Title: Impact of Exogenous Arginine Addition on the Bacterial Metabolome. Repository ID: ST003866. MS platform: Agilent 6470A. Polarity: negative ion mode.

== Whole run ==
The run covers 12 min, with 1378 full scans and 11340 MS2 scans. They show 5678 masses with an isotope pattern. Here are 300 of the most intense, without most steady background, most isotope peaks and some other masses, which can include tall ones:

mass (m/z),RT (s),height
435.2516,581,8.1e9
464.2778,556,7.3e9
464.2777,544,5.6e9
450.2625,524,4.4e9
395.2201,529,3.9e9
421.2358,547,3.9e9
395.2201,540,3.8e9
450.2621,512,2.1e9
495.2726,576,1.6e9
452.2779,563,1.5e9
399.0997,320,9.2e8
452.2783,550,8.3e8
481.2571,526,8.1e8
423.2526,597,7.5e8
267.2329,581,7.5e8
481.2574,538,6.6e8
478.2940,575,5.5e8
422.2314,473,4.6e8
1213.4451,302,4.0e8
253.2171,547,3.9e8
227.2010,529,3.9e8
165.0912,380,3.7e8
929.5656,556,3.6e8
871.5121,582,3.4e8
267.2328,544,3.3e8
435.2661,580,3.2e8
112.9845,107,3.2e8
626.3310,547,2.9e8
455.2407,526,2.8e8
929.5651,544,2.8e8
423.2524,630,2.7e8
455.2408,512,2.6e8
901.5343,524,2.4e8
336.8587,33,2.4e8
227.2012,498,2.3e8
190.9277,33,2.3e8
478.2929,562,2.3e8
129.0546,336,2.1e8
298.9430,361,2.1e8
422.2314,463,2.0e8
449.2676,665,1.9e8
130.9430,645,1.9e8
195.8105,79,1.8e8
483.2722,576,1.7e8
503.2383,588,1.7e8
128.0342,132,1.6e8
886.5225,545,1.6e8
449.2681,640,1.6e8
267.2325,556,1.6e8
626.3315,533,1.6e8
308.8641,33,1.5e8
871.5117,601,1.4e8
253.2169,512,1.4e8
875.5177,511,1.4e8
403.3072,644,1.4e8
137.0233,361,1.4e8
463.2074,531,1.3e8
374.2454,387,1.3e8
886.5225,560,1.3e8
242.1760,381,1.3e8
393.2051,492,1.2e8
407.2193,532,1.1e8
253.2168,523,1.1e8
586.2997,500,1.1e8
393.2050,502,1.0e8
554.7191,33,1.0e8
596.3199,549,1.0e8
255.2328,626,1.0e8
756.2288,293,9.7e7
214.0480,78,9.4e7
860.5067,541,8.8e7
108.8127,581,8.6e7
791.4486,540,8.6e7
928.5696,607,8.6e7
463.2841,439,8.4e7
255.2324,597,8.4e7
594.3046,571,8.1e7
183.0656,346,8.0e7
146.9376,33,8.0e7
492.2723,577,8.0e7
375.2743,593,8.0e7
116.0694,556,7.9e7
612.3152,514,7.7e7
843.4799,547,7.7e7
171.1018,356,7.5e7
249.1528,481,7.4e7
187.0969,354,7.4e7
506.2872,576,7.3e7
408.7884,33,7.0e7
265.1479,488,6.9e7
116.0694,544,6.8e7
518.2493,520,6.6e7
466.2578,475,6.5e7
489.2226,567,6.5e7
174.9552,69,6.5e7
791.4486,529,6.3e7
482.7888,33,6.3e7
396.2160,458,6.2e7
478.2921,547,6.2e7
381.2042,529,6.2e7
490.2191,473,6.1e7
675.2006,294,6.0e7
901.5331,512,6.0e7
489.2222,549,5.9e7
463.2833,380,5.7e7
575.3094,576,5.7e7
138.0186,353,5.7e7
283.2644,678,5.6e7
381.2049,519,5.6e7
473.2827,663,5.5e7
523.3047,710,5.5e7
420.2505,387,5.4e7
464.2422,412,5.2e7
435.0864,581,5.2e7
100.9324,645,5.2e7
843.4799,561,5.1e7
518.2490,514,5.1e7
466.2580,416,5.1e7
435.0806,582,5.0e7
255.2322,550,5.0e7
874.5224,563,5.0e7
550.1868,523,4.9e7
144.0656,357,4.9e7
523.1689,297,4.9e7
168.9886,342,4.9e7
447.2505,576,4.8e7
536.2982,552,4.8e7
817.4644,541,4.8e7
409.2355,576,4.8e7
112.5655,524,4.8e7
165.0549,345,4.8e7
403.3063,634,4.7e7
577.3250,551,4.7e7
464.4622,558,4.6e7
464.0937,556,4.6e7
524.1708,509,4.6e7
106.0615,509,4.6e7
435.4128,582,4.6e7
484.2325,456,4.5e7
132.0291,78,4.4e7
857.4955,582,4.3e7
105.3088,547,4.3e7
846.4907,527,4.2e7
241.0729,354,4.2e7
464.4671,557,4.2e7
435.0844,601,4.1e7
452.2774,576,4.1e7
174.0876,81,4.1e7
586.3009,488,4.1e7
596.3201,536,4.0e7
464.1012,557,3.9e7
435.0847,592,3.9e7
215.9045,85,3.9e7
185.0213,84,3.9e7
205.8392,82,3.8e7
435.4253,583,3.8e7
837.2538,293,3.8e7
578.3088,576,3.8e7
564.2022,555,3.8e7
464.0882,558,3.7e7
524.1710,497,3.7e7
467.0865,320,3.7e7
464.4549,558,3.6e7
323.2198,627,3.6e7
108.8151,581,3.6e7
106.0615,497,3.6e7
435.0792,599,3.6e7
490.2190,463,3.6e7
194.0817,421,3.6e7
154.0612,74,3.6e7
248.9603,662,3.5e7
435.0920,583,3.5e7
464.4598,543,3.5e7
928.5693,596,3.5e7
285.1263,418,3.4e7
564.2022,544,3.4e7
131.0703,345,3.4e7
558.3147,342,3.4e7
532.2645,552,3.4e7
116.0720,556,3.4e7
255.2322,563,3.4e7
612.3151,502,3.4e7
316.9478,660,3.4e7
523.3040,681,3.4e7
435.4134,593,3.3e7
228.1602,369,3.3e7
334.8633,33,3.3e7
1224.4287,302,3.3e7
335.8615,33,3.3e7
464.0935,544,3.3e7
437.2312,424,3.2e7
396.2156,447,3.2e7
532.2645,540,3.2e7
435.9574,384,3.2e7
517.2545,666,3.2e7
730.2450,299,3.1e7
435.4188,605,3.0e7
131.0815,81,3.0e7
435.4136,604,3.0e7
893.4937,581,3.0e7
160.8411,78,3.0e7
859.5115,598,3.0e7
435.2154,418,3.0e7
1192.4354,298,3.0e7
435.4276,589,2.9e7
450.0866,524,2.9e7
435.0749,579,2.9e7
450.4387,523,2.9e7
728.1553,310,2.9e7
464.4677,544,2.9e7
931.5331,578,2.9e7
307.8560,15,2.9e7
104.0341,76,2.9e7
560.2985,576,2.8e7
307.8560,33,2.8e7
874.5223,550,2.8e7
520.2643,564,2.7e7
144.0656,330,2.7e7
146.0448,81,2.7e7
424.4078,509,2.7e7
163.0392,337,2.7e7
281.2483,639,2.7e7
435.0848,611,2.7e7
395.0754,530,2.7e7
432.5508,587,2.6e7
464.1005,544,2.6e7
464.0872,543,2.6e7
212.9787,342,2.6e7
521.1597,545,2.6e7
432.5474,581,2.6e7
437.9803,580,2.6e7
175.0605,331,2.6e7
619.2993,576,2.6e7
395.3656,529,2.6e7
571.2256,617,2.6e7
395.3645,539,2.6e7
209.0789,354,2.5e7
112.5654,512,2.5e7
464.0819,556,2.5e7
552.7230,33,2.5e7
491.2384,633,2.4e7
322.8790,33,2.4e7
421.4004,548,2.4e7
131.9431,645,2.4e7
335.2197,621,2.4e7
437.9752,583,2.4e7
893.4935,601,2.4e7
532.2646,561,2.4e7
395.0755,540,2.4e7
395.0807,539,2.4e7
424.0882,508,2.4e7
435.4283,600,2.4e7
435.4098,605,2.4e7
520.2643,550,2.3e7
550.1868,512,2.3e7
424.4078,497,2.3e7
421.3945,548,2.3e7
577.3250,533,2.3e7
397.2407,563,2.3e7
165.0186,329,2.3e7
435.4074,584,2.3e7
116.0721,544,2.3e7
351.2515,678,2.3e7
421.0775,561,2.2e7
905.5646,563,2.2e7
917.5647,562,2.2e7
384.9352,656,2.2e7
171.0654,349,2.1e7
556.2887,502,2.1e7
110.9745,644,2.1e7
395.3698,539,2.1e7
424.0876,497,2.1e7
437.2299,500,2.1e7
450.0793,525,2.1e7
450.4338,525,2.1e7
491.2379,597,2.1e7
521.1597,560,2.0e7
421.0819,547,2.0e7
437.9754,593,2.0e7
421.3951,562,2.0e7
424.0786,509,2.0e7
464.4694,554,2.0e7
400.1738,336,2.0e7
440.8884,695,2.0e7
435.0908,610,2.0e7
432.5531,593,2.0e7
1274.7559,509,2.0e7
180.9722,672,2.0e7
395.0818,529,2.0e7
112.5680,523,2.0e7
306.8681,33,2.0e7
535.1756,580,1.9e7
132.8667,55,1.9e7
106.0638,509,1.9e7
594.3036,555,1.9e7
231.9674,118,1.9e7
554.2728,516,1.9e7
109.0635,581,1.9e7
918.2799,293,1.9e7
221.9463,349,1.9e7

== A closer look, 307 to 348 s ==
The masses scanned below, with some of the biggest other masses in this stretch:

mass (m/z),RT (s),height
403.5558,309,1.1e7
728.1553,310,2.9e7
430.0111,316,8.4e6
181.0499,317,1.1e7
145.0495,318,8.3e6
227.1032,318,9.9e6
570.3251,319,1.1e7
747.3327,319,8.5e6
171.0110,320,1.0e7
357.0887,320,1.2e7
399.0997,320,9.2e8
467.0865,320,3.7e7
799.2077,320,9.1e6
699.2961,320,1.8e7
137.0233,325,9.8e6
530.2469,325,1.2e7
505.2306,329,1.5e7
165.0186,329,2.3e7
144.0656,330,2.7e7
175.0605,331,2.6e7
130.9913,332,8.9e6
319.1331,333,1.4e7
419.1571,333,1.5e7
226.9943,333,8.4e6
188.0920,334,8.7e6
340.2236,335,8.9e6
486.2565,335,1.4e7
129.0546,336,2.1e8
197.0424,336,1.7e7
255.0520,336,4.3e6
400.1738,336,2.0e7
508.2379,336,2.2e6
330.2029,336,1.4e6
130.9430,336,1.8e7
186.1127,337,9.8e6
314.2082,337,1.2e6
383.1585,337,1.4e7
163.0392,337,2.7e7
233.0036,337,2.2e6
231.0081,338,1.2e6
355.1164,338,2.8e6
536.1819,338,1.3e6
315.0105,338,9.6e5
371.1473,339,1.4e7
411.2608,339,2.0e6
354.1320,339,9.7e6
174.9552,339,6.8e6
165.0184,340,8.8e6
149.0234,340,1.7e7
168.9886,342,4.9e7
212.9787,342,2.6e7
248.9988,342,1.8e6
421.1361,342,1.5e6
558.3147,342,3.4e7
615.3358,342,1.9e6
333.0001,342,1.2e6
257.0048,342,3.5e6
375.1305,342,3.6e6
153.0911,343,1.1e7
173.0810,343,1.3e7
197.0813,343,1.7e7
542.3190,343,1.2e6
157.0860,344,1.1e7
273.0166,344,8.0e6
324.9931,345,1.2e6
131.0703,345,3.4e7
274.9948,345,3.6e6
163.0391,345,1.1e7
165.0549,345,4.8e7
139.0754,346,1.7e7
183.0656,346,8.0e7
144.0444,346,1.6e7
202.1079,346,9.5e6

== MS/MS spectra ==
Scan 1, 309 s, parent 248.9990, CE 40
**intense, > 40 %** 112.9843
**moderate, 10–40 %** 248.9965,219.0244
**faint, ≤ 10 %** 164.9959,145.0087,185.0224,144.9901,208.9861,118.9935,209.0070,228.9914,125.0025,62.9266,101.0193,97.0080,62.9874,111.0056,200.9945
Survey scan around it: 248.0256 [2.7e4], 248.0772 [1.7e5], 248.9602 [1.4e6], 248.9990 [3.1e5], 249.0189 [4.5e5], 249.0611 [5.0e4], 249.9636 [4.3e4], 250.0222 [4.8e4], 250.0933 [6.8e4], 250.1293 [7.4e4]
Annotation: Tentative composition C7H3F6O3-. This ion alone may not settle the call. (p = 0.62) The spectrum may be mixed.
Fragment ions: m/z 112.9843 C2F3O2-; m/z 118.9935 C4HF2O2-; m/z 164.9959 C6HF4O- (CH2F2O2 lost); m/z 228.9914 C7H2F5O3- (HF lost); m/z 248.9965 C7H3F6O3- precursor

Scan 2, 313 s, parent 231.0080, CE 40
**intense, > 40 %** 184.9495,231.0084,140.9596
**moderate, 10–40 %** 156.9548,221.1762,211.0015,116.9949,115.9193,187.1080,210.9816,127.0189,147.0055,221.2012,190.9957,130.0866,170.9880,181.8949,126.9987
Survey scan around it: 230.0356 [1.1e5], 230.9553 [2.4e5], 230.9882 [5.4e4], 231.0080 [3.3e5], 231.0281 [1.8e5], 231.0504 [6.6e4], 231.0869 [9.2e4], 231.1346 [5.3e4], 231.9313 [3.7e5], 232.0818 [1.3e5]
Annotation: Reads as inorganic or metal-containing ion. A better scan would help confirm this. (p = 0.78) The spectrum may be mixed.

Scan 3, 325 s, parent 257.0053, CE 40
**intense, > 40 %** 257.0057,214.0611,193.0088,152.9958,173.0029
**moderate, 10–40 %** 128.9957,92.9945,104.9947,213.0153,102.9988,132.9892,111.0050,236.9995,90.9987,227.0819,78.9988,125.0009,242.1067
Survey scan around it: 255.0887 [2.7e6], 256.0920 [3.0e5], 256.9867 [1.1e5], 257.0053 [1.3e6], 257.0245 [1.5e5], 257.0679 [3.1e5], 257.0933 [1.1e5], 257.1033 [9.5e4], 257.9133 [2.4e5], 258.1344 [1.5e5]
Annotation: Tentative composition C6H4F7O3-. (p = 0.84).
Fragment ions: m/z 92.9945 C3F3-; m/z 102.9988 C4HF2O-; m/z 104.9947 C4F3-; m/z 132.9892 C5F3O-; m/z 152.9958 C5HF4O-; m/z 173.0029 C5H2F5O- (CH2F2O2 lost); m/z 193.0088 C5H3F6O- (CHFO2 lost); m/z 213.0153 C5H4F7O- (CO2 lost); m/z 257.0057 C6H4F7O3- precursor

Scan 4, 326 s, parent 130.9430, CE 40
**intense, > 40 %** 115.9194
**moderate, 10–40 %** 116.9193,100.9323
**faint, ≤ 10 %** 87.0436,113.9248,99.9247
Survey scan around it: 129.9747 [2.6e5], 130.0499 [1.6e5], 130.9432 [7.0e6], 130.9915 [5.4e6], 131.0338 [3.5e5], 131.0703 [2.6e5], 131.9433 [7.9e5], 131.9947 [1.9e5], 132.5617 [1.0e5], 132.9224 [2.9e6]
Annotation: Reads as inorganic or metal-containing ion. (p = 0.80)

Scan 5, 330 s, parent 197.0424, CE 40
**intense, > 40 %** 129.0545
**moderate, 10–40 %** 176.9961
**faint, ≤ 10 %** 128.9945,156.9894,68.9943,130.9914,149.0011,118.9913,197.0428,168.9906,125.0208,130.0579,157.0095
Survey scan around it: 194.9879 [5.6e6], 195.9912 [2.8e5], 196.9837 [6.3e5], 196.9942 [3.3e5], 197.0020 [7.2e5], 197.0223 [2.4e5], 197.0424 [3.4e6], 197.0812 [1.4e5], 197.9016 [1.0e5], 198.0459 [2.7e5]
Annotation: The ion is C7H10NaO5-. This ion alone may not settle the call. (p = 0.95).
Fragment ions: m/z 129.0545 C6H9O3- (CHNaO2 lost); m/z 197.0428 C7H10NaO5- precursor

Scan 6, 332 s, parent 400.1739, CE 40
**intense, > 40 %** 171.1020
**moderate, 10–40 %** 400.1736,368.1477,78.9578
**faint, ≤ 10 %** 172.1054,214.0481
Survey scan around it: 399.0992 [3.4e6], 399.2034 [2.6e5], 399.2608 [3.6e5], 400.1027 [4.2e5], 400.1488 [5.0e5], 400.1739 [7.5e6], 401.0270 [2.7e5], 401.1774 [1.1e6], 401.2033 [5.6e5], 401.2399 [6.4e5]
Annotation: Tentative composition C15H31NO9P-. (p = 0.88). Class: Glycerophospholipids.
Fragment ions: m/z 78.9578 O3P-; m/z 171.1020 C9H15O3-; m/z 368.1477 C14H27NO8P- (CH4O lost); m/z 400.1736 C15H31NO9P- precursor

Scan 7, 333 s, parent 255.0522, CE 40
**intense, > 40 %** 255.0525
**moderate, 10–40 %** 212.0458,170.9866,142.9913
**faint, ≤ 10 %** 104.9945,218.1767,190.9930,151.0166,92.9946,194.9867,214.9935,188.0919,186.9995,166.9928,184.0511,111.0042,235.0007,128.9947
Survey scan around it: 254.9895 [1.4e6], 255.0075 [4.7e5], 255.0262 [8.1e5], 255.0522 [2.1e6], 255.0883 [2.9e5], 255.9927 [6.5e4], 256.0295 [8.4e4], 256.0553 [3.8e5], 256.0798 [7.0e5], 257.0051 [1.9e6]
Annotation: The ion is C12H7N4O3-. The spectrum may be mixed.

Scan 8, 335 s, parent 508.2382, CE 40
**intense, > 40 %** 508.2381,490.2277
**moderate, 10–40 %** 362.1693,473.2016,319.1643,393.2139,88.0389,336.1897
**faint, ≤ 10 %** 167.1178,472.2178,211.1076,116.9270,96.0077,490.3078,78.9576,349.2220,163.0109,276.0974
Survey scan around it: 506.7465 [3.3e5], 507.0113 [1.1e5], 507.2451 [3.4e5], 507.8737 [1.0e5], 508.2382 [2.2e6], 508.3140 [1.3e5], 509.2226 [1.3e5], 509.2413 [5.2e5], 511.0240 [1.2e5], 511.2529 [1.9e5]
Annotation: Likely formula C21H37N5O8 ([M+Na-2H]-, ion C21H35N5NaO8-). This ion alone may not settle the call. (p = 0.92).
Fragment ions: m/z 96.0077 C4H2NO2-; m/z 167.1178 C9H15N2O-; m/z 211.1076 C10H15N2O3-; m/z 393.2139 C19H29N4O5-; m/z 490.2277 C21H33N5NaO7- (H2O lost); m/z 508.2381 C21H35N5NaO8- precursor

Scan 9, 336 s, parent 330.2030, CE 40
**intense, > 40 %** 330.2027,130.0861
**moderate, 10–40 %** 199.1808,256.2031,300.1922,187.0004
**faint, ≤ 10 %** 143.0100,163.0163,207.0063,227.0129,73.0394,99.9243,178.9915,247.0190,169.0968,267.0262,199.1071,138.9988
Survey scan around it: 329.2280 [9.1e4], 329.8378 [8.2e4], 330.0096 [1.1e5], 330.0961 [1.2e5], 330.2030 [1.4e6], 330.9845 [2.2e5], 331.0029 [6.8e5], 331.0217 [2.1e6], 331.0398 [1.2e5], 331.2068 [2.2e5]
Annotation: Likely formula C15H29N3O5 ([M-H]-, ion C15H28N3O5-). (p = 0.99).
Fragment ions: m/z 73.0394 C2H5N2O-; m/z 130.0861 C6H12NO2-; m/z 143.0100 C4H3N2O4-; m/z 169.0968 C8H13N2O2-; m/z 199.1071 C9H15N2O3-; m/z 199.1808 C11H23N2O-; m/z 300.1922 C14H26N3O4- (CH2O lost); m/z 330.2027 C15H28N3O5- precursor

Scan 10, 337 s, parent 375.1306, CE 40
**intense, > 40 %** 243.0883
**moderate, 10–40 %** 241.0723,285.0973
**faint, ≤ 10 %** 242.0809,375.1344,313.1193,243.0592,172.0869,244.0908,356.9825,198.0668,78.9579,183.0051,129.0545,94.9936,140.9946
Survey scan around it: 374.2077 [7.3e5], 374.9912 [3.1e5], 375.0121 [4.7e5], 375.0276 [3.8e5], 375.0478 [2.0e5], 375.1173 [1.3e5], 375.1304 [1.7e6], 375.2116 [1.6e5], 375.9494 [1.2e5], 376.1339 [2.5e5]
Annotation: Likely formula C17H20N4O6 ([M-H]-, ion C17H19N4O6-). (p = 0.91).
Fragment ions: m/z 241.0723 C12H9N4O2-; m/z 242.0809 C14H12NO3-; m/z 243.0883 C12H11N4O2-; m/z 285.0973 C14H13N4O3- (C3H6O3 lost)

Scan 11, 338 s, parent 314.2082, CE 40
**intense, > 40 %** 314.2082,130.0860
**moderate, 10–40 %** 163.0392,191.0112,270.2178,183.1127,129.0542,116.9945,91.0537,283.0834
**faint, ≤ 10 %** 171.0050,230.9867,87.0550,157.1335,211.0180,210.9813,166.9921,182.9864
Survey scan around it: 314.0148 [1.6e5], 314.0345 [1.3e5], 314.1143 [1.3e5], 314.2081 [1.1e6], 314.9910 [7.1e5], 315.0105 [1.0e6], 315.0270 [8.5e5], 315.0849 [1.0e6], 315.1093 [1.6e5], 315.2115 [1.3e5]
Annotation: Likely formula C15H29N3O4 ([M-H]-, ion C15H28N3O4-). (p = 0.97).
Fragment ions: m/z 87.0550 C3H7N2O-; m/z 116.9945 C2HN2O4-; m/z 129.0542 C6H9O3-; m/z 130.0860 C6H12NO2-; m/z 157.1335 C8H17N2O-; m/z 163.0392 C9H7O3-; m/z 183.1127 C9H15N2O2-; m/z 270.2178 C14H28N3O2- (CO2 lost); m/z 314.2082 C15H28N3O4- precursor

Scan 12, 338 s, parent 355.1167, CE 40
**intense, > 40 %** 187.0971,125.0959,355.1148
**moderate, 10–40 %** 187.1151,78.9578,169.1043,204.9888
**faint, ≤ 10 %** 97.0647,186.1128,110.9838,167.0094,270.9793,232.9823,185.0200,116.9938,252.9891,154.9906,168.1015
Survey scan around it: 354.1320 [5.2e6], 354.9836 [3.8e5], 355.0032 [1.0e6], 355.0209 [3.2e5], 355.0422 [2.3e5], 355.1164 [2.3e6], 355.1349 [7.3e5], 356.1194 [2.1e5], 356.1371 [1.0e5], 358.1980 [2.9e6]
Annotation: Likely formula C13H25O9P ([M-H]-, ion C13H24O9P-). (p = 0.95). Class: Glycerophospholipids.
Structure candidates for C13H25O9P [M-H]-, most likely first: COP(=O)(O)OCC(O)COC(=O)CCCCCCCC(=O)O (in silico): 0.07; COP(=O)(O)OCC(CO)OC(=O)CCCCCCCC(=O)O (in silico): 0.03; other: 0.90
Fragment ions: m/z 78.9578 O3P-; m/z 97.0647 C6H9O-; m/z 110.9838 CH4O4P-; m/z 125.0959 C8H13O-; m/z 167.0094 C4H8O5P-; m/z 185.0200 C4H10O6P-; m/z 187.0971 C9H15O4-; m/z 355.1148 C13H24O9P- precursor

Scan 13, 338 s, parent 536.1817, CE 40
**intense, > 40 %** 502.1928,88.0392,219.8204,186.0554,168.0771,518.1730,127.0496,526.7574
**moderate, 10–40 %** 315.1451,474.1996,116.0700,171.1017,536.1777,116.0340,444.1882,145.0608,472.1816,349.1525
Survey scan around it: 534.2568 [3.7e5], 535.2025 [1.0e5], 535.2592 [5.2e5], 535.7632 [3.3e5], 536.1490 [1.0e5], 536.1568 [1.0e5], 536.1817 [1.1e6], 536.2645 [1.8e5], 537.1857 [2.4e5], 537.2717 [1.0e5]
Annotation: Precursor loses H2S to 502.1928.

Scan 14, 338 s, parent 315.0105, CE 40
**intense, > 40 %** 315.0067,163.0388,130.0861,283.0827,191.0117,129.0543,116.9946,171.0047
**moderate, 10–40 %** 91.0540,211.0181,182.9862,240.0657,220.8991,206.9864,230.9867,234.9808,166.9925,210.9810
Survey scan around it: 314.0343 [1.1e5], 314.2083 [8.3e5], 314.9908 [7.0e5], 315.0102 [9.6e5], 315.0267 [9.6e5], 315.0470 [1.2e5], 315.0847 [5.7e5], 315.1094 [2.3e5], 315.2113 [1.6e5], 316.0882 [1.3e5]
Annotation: No annotation. The spectrum may be mixed.

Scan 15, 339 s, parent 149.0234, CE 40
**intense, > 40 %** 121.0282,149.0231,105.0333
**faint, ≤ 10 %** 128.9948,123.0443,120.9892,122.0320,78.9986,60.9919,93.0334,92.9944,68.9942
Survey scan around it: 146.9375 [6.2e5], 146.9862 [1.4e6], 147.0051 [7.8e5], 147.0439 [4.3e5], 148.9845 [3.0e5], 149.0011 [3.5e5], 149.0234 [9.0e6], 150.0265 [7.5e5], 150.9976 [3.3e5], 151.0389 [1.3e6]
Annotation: The ion is C8H5O3-. (p = 0.92).
Fragment ions: m/z 105.0333 C7H5O- (CO2 lost); m/z 121.0282 C7H5O2- (CO lost); m/z 149.0231 C8H5O3- precursor

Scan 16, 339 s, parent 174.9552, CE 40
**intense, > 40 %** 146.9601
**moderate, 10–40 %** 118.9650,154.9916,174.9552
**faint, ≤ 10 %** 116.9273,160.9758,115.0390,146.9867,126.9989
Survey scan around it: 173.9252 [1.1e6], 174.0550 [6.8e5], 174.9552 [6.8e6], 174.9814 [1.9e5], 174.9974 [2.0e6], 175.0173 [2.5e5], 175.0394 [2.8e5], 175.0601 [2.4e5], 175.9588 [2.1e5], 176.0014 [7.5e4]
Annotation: Reads as inorganic or metal-containing ion. (p = 0.80)

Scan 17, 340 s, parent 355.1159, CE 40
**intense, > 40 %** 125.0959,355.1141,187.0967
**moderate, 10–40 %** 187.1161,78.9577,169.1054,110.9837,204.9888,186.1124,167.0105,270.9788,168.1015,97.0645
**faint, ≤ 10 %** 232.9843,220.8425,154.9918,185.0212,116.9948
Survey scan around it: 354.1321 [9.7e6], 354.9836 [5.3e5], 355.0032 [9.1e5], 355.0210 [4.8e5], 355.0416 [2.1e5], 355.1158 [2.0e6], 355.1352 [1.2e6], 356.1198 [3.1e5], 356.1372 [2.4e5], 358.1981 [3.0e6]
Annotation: Likely formula C13H25O9P ([M-H]-, ion C13H24O9P-). (p = 0.93). Class: Glycerophospholipids.
Structure candidates for C13H25O9P [M-H]-, most likely first: COP(=O)(O)OCC(O)COC(=O)CCCCCCCC(=O)O (in silico): 0.07; COP(=O)(O)OCC(CO)OC(=O)CCCCCCCC(=O)O (in silico): 0.03; other: 0.90
Fragment ions: m/z 78.9577 O3P-; m/z 97.0645 C6H9O-; m/z 110.9837 CH4O4P-; m/z 125.0959 C8H13O-; m/z 167.0105 C4H8O5P-; m/z 185.0212 C4H10O6P-; m/z 187.0967 C9H15O4-; m/z 355.1141 C13H24O9P- precursor

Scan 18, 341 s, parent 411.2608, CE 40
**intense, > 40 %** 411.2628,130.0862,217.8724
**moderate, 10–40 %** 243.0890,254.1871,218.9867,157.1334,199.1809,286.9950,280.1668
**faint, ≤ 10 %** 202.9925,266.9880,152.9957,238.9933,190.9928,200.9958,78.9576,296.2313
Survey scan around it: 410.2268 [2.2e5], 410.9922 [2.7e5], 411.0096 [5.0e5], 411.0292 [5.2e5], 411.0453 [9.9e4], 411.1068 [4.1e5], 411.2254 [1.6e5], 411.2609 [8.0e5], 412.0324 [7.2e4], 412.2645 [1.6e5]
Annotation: No confident match or formula. The spectrum may be mixed.

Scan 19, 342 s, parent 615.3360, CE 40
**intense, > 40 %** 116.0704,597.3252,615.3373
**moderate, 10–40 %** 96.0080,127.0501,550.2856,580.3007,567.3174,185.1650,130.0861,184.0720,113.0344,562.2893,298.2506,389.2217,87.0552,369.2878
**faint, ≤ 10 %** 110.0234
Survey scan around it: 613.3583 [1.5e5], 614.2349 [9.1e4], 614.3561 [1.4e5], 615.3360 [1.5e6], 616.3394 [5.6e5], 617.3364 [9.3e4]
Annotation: Precursor loses H2O to 597.3252.

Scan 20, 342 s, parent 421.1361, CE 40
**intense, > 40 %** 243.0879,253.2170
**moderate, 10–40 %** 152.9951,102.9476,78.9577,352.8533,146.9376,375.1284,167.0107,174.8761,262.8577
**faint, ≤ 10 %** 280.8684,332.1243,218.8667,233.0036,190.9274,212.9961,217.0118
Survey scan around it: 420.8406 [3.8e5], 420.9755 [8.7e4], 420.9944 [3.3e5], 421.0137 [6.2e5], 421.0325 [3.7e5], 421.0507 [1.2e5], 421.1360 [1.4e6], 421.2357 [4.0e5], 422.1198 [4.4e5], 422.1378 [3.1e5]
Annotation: Elutes with scan 10, and the two masses fit one molecule, C17H20N4O6, as [M-H]- there and [M+HCOO]- here. So this ion is probably C18H21N4O8-.

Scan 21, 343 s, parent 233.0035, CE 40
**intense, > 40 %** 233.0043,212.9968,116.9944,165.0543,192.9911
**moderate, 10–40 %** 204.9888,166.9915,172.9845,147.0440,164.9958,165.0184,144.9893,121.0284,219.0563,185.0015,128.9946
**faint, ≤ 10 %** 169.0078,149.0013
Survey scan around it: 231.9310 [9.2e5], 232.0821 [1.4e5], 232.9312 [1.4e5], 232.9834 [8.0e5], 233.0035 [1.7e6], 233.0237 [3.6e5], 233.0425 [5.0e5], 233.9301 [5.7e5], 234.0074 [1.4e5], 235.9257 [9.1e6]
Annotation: Tentative composition C7H3F6O2-. This ion alone may not settle the call. The spectrum may be mixed.

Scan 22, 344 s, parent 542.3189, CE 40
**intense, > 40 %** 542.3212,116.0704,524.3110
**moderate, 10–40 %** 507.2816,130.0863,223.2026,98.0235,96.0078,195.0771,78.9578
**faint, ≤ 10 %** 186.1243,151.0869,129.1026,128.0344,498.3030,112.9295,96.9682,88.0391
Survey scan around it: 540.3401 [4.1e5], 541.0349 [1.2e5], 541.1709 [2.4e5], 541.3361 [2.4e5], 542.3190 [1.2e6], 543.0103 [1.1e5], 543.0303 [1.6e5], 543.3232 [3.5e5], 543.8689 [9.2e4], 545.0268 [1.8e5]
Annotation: Precursor loses H2O + NH3 to 507.2816.

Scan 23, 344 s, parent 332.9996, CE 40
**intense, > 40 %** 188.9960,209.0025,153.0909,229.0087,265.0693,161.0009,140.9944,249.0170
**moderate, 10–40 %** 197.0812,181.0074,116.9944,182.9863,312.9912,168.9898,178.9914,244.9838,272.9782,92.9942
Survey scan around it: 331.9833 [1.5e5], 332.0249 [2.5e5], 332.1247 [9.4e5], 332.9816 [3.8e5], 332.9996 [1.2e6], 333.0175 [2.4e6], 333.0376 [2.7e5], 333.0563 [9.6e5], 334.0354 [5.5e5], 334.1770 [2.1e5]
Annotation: Unassigned. The spectrum may be mixed.

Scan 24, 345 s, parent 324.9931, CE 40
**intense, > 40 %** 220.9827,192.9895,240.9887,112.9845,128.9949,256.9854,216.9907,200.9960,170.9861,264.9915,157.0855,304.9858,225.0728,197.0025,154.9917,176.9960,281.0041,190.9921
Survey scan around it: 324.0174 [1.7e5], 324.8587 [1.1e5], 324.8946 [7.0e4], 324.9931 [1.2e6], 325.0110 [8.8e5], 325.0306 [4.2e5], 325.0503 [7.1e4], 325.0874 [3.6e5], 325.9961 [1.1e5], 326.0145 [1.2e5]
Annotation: Tentative composition C7H5F7NaO5-. This ion alone may not settle the call. (p = 0.65) The spectrum may be mixed.
Fragment ions: m/z 190.9921 C5HF6O-; m/z 197.0025 C4H3F6O2-; m/z 200.9960 C6H2F5O2-; m/z 216.9907 C6H2F5O3-; m/z 240.9887 C6H3F5NaO3- (CH2F2O2 lost); m/z 256.9854 C6H3F5NaO4- (CH2F2O lost); m/z 304.9858 C7H4F6NaO5- (HF lost)

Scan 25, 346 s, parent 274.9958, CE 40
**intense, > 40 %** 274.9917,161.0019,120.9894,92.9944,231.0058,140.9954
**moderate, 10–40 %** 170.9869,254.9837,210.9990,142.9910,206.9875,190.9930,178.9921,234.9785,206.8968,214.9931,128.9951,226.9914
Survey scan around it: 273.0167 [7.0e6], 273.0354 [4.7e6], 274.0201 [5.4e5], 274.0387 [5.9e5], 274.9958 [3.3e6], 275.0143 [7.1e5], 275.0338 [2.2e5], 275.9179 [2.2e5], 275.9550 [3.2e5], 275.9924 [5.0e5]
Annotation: Precursor loses CO2 to 231.0058, CH4S to 226.9914.

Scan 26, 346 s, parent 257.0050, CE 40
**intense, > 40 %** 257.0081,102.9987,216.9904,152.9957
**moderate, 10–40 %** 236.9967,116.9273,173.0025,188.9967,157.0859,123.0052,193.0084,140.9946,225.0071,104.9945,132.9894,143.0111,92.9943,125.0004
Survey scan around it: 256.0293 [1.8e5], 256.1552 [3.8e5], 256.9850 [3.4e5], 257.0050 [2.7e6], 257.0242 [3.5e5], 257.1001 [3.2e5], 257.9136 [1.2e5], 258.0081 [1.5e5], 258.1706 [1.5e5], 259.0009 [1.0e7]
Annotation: Precursor loses HF to 236.9967.

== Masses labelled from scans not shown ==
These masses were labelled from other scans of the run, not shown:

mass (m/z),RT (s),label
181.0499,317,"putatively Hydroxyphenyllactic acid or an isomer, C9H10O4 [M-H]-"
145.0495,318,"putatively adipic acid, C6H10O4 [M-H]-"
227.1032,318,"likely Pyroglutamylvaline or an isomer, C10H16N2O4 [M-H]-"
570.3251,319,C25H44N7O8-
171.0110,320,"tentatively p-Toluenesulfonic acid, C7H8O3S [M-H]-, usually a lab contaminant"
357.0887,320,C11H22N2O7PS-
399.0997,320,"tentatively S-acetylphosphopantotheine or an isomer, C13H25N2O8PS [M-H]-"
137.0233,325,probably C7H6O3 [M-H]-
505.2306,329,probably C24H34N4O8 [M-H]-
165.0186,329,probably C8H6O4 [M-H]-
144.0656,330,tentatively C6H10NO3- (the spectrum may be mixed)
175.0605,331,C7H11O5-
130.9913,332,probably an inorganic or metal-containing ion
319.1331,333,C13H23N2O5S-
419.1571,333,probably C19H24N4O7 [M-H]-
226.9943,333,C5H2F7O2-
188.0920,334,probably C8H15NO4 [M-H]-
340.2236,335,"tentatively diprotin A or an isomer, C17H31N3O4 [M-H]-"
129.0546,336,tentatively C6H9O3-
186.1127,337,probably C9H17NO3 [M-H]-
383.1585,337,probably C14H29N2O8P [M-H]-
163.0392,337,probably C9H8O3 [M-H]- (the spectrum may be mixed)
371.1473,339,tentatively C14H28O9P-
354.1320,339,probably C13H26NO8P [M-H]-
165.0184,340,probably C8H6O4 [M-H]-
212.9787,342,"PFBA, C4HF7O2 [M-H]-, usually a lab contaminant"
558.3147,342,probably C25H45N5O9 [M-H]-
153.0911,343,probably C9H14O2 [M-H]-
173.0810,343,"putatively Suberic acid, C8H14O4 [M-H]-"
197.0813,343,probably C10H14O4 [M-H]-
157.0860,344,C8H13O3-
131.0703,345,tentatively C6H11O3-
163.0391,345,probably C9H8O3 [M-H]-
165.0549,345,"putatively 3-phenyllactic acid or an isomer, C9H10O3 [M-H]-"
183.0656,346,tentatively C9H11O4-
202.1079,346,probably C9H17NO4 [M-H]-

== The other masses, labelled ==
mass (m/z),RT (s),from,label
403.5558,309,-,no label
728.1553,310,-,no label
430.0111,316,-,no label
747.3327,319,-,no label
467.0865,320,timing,probably [M-H+HCOONa]- of the molecule that gives 399.0997 (tentatively S-acetylphosphopantotheine or an isomer)
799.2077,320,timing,probably [2M-H]- of the molecule that gives 399.0997 (tentatively S-acetylphosphopantotheine or an isomer)
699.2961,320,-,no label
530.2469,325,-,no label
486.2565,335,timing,probably [M-H]- of the molecule that gives 508.2379 (C21H37N5O8)
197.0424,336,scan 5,probably C7H10NaO5-
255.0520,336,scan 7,probably C12H7N4O3- (the spectrum may be mixed)
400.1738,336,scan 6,tentatively C15H31NO9P-
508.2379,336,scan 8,probably C21H37N5O8 [M+Na-2H]-
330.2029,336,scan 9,probably C15H29N3O5 [M-H]-
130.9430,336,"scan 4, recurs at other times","probably an inorganic or metal-containing ion (perhaps background, or a peak's tail)"
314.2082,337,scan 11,probably C15H29N3O4 [M-H]-
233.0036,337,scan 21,tentatively C7H3F6O2- (the spectrum may be mixed)
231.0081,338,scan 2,probably an inorganic or metal-containing ion
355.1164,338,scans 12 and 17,probably C13H25O9P [M-H]-
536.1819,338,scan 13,no label
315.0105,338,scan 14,no label
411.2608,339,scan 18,no label
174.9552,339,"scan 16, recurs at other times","probably an inorganic or metal-containing ion (perhaps background, or a peak's tail)"
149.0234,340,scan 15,C8H5O3-
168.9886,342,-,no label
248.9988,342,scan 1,tentatively C7H3F6O3- (the spectrum may be mixed)
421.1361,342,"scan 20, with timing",probably [M+HCOO]- of the molecule that gives 375.1305 (C17H20N4O6)
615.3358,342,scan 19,no label
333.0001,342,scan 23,no label
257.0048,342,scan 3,tentatively C6H4F7O3-
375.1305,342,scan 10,probably C17H20N4O6 [M-H]-
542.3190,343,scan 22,no label
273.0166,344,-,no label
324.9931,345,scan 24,tentatively C7H5F7NaO5- (the spectrum may be mixed)
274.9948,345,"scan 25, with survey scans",probably an isotope peak of 272.9966
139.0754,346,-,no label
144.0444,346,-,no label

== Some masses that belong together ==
- At 320 s, 3 masses probably come from one molecule, tentatively S-acetylphosphopantotheine or an isomer (C13H25N2O8PS): 399.0997 [M-H]-, 467.0865 [M-H+HCOONa]- and 799.2077 [2M-H]-.
- At 336 s, 2 masses probably come from one molecule, C21H37N5O8: 508.2379 [M+Na-2H]- and 486.2565 [M-H]-.
- At 342 s, 2 masses probably come from one molecule, C17H20N4O6: 375.1305 [M-H]- and 421.1361 [M+HCOO]-.